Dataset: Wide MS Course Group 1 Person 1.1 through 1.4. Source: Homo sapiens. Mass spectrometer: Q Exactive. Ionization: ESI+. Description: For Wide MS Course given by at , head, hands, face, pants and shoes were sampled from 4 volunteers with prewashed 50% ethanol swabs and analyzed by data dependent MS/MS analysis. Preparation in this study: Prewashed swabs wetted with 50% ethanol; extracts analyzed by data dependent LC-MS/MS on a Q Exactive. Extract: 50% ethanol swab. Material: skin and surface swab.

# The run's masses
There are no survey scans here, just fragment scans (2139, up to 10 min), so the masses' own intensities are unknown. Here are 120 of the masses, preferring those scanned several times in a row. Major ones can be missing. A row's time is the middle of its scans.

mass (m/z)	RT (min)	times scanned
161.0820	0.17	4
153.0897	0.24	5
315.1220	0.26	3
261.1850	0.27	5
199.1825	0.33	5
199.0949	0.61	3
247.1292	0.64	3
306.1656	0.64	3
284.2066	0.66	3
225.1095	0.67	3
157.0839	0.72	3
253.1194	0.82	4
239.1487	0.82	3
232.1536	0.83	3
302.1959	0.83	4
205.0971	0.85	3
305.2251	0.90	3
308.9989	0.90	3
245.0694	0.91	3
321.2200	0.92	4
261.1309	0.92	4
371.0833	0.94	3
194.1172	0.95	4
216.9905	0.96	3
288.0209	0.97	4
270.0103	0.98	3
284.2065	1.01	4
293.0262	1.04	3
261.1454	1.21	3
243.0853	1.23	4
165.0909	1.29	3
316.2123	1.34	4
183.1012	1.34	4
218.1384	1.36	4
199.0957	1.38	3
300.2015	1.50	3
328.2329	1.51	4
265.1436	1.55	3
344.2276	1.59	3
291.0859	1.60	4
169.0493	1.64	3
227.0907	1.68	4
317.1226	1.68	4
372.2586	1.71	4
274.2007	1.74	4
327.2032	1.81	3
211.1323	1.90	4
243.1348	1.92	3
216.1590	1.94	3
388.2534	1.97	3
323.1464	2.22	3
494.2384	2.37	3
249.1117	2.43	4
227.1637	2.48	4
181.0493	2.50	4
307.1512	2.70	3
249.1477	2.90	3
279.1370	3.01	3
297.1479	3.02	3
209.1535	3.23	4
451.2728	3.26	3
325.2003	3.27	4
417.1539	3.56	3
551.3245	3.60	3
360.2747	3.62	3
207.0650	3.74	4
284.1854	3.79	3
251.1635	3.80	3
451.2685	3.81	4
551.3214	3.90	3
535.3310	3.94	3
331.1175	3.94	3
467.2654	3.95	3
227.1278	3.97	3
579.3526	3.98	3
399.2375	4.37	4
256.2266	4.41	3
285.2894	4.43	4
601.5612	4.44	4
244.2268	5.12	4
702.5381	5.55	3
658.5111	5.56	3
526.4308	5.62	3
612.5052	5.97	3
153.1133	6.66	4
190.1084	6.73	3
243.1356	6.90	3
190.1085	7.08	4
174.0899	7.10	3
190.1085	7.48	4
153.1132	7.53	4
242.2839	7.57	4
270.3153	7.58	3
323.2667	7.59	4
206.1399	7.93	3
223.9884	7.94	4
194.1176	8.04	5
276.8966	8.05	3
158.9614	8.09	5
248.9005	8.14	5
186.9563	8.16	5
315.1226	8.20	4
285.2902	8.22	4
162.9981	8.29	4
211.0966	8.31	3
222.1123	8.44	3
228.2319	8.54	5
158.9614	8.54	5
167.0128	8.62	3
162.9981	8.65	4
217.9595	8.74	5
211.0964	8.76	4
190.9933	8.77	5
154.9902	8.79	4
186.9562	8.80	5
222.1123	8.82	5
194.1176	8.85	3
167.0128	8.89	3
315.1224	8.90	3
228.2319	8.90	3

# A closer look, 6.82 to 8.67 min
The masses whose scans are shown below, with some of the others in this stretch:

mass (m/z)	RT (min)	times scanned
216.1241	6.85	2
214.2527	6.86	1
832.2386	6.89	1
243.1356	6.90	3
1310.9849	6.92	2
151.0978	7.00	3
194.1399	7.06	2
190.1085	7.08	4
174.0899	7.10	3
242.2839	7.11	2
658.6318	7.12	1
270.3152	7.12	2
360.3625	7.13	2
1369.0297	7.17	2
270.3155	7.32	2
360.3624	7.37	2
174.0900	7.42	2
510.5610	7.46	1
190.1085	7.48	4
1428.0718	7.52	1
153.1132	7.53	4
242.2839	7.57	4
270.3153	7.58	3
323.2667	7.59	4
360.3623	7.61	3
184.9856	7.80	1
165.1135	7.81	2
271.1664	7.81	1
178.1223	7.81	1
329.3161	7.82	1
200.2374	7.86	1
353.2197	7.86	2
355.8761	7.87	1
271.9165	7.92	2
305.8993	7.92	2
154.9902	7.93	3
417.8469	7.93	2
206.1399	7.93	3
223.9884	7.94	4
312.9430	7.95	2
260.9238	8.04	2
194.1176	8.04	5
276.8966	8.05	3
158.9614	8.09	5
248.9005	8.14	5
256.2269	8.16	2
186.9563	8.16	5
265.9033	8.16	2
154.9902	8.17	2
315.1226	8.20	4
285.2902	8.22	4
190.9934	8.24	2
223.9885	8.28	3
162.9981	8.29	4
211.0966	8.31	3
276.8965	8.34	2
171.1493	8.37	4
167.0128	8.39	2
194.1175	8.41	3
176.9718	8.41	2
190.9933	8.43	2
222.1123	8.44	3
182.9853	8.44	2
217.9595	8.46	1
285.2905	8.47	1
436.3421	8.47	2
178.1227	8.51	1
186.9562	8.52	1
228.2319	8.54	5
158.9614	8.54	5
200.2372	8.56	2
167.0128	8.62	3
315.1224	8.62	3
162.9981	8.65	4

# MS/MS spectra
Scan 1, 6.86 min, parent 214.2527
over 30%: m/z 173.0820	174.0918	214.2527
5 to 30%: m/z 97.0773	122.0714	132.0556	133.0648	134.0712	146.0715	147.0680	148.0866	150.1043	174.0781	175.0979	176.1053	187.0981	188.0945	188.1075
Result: Best ion formula, uncertain: C14H32N+. Some main peaks are unassigned, so the spectrum may be mixed.

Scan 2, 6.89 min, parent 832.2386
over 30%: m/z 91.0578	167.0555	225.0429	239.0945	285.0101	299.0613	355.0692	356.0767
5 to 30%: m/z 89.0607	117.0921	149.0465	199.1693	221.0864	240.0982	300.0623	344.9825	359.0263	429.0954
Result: Reads as siloxane background ion.

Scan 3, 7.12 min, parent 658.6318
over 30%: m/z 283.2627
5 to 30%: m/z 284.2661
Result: Candidate ion formulas, none certain: C40H84NO5+, score 0.31.

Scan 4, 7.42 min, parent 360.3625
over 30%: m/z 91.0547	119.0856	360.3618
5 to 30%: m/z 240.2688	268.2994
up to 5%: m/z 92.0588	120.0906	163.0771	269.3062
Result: The ion is C25H46N+. Likely class: Benzene and substituted derivatives.
Assigned peaks:
  360.3618: C25H46N+ (precursor)
  268.2994: C18H38N+ (C7H8 lost)
  240.2688: C16H34N+
  119.0856: C9H11+
  91.0547: C7H7+

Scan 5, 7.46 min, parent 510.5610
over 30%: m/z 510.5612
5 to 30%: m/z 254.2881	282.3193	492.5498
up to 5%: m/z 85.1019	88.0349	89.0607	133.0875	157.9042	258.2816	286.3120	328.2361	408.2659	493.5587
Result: Mass differences fit H2O to 492.5498. Fragments with one fitting formula: 85.1019 C6H13+.

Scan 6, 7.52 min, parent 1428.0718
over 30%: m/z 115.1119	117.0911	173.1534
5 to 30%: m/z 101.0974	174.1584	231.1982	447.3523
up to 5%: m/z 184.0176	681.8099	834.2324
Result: Fragments with one fitting formula: 117.0911 C6H13O2+, 115.1119 C7H15O+.

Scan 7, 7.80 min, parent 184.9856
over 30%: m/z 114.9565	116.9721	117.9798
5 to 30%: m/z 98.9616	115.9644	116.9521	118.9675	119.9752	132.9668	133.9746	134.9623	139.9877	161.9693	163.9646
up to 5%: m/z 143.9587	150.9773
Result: Reads as inorganic or metal-containing ion.

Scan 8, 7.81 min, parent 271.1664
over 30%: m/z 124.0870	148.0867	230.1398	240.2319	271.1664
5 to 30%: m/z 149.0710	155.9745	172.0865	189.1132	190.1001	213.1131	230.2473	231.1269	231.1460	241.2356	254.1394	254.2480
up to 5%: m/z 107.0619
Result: The ion is C14H19N6+. Another ion of the same compound would help confirm this.
Assigned peaks:
  271.1664: C14H19N6+ (precursor)
  254.1394: C14H16N5+ (NH3 lost)
  230.1398: C12H16N5+ (C2H3N lost)
  213.1131: C12H13N4+ (C2H6N2 lost)
  189.1132: C10H13N4+ (C4H6N2 lost)
  172.0865: C10H10N3+ (C4H9N3 lost)
  148.0867: C8H10N3+
  124.0870: C6H10N3+

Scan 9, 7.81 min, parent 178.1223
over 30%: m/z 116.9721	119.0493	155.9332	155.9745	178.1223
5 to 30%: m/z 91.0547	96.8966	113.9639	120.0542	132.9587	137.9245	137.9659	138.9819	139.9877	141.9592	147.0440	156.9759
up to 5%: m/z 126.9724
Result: Best ion formula, uncertain: C11H16NO+.

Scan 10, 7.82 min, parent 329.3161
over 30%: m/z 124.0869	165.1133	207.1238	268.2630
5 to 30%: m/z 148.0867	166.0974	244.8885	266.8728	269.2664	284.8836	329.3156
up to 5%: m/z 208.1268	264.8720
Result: Best ion formula, uncertain: C19H41N2O2+. This scan alone may not settle the call.

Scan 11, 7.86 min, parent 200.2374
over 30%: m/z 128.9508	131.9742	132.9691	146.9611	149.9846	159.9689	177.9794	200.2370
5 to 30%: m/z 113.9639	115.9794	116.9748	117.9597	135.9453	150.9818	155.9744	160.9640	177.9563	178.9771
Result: Best ion formula, uncertain: C13H30N+. This spectrum alone may not be enough to confirm it. Some main peaks are unassigned, so the spectrum may be mixed.

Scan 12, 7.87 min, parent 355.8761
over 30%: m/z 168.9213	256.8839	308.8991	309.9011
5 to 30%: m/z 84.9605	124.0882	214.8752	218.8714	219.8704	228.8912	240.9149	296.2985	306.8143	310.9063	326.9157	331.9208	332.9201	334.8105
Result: Reads as inorganic or metal-containing ion.

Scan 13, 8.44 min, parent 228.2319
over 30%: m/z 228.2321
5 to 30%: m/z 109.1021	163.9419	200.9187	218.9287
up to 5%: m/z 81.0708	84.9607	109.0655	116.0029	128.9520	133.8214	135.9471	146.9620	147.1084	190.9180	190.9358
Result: Reads as inorganic or metal-containing ion. This scan alone may not settle the call.

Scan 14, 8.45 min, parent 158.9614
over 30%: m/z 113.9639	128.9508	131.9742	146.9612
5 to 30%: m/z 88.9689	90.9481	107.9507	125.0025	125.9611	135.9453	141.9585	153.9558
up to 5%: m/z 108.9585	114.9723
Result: Reads as salt cluster ion.

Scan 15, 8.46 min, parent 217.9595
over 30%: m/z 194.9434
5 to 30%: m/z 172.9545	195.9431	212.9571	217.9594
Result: Reads as inorganic or metal-containing ion.

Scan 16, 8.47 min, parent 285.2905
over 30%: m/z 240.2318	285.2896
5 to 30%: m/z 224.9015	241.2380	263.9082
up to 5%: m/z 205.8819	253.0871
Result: Ion C17H37N2O+, likely [M+H]+ of C17H36N2O; structure open.
Assigned peaks:
  285.2896: C17H37N2O+ (precursor)
  240.2318: C15H30NO+ (C2H7N lost)

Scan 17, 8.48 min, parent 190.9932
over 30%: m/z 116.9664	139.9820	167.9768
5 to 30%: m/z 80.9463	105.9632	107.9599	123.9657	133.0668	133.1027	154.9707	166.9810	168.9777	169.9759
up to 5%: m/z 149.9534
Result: Reads as inorganic or metal-containing ion.

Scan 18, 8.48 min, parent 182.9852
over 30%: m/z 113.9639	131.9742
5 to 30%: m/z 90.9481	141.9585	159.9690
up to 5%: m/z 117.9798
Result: Reads as inorganic or metal-containing ion.

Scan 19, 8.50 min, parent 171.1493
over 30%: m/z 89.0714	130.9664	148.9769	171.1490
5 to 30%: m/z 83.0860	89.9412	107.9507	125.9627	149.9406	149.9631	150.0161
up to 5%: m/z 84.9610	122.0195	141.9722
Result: Best ion formula, uncertain: C9H19N2O+. This spectrum alone may not be enough to confirm it. Some main peaks are unassigned, so the spectrum may be mixed.

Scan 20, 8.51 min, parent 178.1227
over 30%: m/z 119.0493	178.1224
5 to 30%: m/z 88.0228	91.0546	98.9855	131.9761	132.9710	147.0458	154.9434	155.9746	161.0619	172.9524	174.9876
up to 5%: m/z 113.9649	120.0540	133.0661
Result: Best ion formula, uncertain: C11H16NO+.

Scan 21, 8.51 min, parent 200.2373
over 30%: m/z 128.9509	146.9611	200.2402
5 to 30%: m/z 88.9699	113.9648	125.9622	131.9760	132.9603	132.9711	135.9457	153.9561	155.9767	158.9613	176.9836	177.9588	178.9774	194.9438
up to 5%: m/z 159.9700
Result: Reads as inorganic or metal-containing ion.

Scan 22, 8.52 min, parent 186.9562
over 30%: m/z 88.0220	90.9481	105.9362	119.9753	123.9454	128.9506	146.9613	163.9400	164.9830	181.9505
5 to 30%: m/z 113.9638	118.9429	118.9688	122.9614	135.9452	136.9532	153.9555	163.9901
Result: Reads as inorganic or metal-containing ion.

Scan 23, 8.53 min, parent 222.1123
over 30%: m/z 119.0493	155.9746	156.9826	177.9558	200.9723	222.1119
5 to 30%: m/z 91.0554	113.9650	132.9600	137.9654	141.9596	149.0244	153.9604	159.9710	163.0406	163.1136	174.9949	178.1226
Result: The ion is C12H16NO3+. This scan alone may not settle the call. Some main peaks are unassigned, so the spectrum may be mixed.

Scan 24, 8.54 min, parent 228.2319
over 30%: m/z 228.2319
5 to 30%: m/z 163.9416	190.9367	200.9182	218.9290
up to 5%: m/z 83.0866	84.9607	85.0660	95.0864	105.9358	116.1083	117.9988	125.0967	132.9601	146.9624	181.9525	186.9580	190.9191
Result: Reads as inorganic or metal-containing ion. This scan alone may not settle the call.

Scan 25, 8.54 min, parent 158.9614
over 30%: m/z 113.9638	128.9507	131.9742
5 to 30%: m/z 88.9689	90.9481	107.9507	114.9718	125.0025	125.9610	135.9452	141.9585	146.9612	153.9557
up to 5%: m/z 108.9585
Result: Reads as salt cluster ion.

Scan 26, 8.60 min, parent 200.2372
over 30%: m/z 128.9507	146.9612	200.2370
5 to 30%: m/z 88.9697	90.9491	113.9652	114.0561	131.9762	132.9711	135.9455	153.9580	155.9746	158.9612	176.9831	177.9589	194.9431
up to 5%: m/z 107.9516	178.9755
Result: Reads as inorganic or metal-containing ion.

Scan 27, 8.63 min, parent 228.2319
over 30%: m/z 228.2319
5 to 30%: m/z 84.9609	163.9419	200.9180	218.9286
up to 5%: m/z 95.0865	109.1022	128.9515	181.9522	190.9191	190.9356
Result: Reads as inorganic or metal-containing ion. This scan alone may not settle the call.

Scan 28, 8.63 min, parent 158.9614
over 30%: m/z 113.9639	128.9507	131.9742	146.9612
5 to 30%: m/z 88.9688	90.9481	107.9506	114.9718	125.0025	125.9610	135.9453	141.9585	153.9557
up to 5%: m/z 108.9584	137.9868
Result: Reads as salt cluster ion.

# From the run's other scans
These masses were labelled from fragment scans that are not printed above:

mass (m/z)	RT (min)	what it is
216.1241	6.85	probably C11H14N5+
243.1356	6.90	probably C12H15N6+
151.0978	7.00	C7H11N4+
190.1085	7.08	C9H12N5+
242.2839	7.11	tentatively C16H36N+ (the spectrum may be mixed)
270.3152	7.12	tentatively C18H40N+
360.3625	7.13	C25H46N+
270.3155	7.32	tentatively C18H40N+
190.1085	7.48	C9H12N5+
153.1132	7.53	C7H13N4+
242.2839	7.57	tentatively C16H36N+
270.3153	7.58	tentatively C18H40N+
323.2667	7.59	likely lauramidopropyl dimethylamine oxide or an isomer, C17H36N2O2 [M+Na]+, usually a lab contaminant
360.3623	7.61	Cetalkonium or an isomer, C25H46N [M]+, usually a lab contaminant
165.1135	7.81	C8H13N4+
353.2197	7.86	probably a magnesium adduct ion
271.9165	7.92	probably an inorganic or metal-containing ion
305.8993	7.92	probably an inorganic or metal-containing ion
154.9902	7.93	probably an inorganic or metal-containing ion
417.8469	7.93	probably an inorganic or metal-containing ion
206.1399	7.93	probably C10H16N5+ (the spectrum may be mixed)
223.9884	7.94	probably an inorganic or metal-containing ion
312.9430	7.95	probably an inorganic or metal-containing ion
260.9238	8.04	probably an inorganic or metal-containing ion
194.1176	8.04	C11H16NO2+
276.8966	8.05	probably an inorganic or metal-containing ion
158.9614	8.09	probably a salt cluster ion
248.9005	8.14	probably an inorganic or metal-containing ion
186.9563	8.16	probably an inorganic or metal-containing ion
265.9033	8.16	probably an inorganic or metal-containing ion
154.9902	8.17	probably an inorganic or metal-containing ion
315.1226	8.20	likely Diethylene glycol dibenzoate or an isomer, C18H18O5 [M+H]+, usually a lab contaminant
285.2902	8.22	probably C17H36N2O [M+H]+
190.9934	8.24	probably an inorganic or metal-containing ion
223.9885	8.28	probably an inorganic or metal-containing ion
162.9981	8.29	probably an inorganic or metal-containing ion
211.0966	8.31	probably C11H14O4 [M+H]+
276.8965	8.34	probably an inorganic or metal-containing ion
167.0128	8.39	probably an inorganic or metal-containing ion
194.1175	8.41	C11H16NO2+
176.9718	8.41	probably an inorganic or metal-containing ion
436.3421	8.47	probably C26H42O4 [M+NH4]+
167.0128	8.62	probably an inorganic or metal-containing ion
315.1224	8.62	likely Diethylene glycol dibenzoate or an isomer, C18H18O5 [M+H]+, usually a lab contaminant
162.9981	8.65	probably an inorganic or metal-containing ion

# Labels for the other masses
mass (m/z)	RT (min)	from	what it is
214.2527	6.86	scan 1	tentatively C14H32N+ (the spectrum may be mixed)
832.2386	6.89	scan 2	probably a siloxane background ion
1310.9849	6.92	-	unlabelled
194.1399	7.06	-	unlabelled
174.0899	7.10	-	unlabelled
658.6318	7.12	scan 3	unlabelled
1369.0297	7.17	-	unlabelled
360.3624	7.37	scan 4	C25H46N+
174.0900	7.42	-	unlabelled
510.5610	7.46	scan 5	unlabelled
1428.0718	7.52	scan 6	unlabelled
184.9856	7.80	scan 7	probably an inorganic or metal-containing ion
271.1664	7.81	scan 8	probably C14H19N6+
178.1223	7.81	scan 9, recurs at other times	tentatively C11H16NO+ (perhaps background, or a peak's tail)
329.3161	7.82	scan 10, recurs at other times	tentatively C19H41N2O2+ (perhaps background, or a peak's tail)
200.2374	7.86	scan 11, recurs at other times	tentatively C13H30N+ (the spectrum may be mixed) (perhaps background, or a peak's tail)
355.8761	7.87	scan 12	probably an inorganic or metal-containing ion
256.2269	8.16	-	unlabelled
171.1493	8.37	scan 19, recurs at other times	tentatively C9H19N2O+ (the spectrum may be mixed) (perhaps background, or a peak's tail)
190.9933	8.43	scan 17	probably an inorganic or metal-containing ion
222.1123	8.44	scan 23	probably C12H16NO3+ (the spectrum may be mixed)
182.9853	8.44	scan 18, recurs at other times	probably an inorganic or metal-containing ion (perhaps background, or a peak's tail)
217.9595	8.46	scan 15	probably an inorganic or metal-containing ion
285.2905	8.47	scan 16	probably C17H36N2O [M+H]+
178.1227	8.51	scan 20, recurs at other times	tentatively C11H16NO+ (perhaps background, or a peak's tail)
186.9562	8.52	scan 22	probably an inorganic or metal-containing ion
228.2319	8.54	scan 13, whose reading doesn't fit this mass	unlabelled
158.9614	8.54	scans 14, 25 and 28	probably a salt cluster ion
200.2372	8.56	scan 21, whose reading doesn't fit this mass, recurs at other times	unlabelled (perhaps background, or a peak's tail)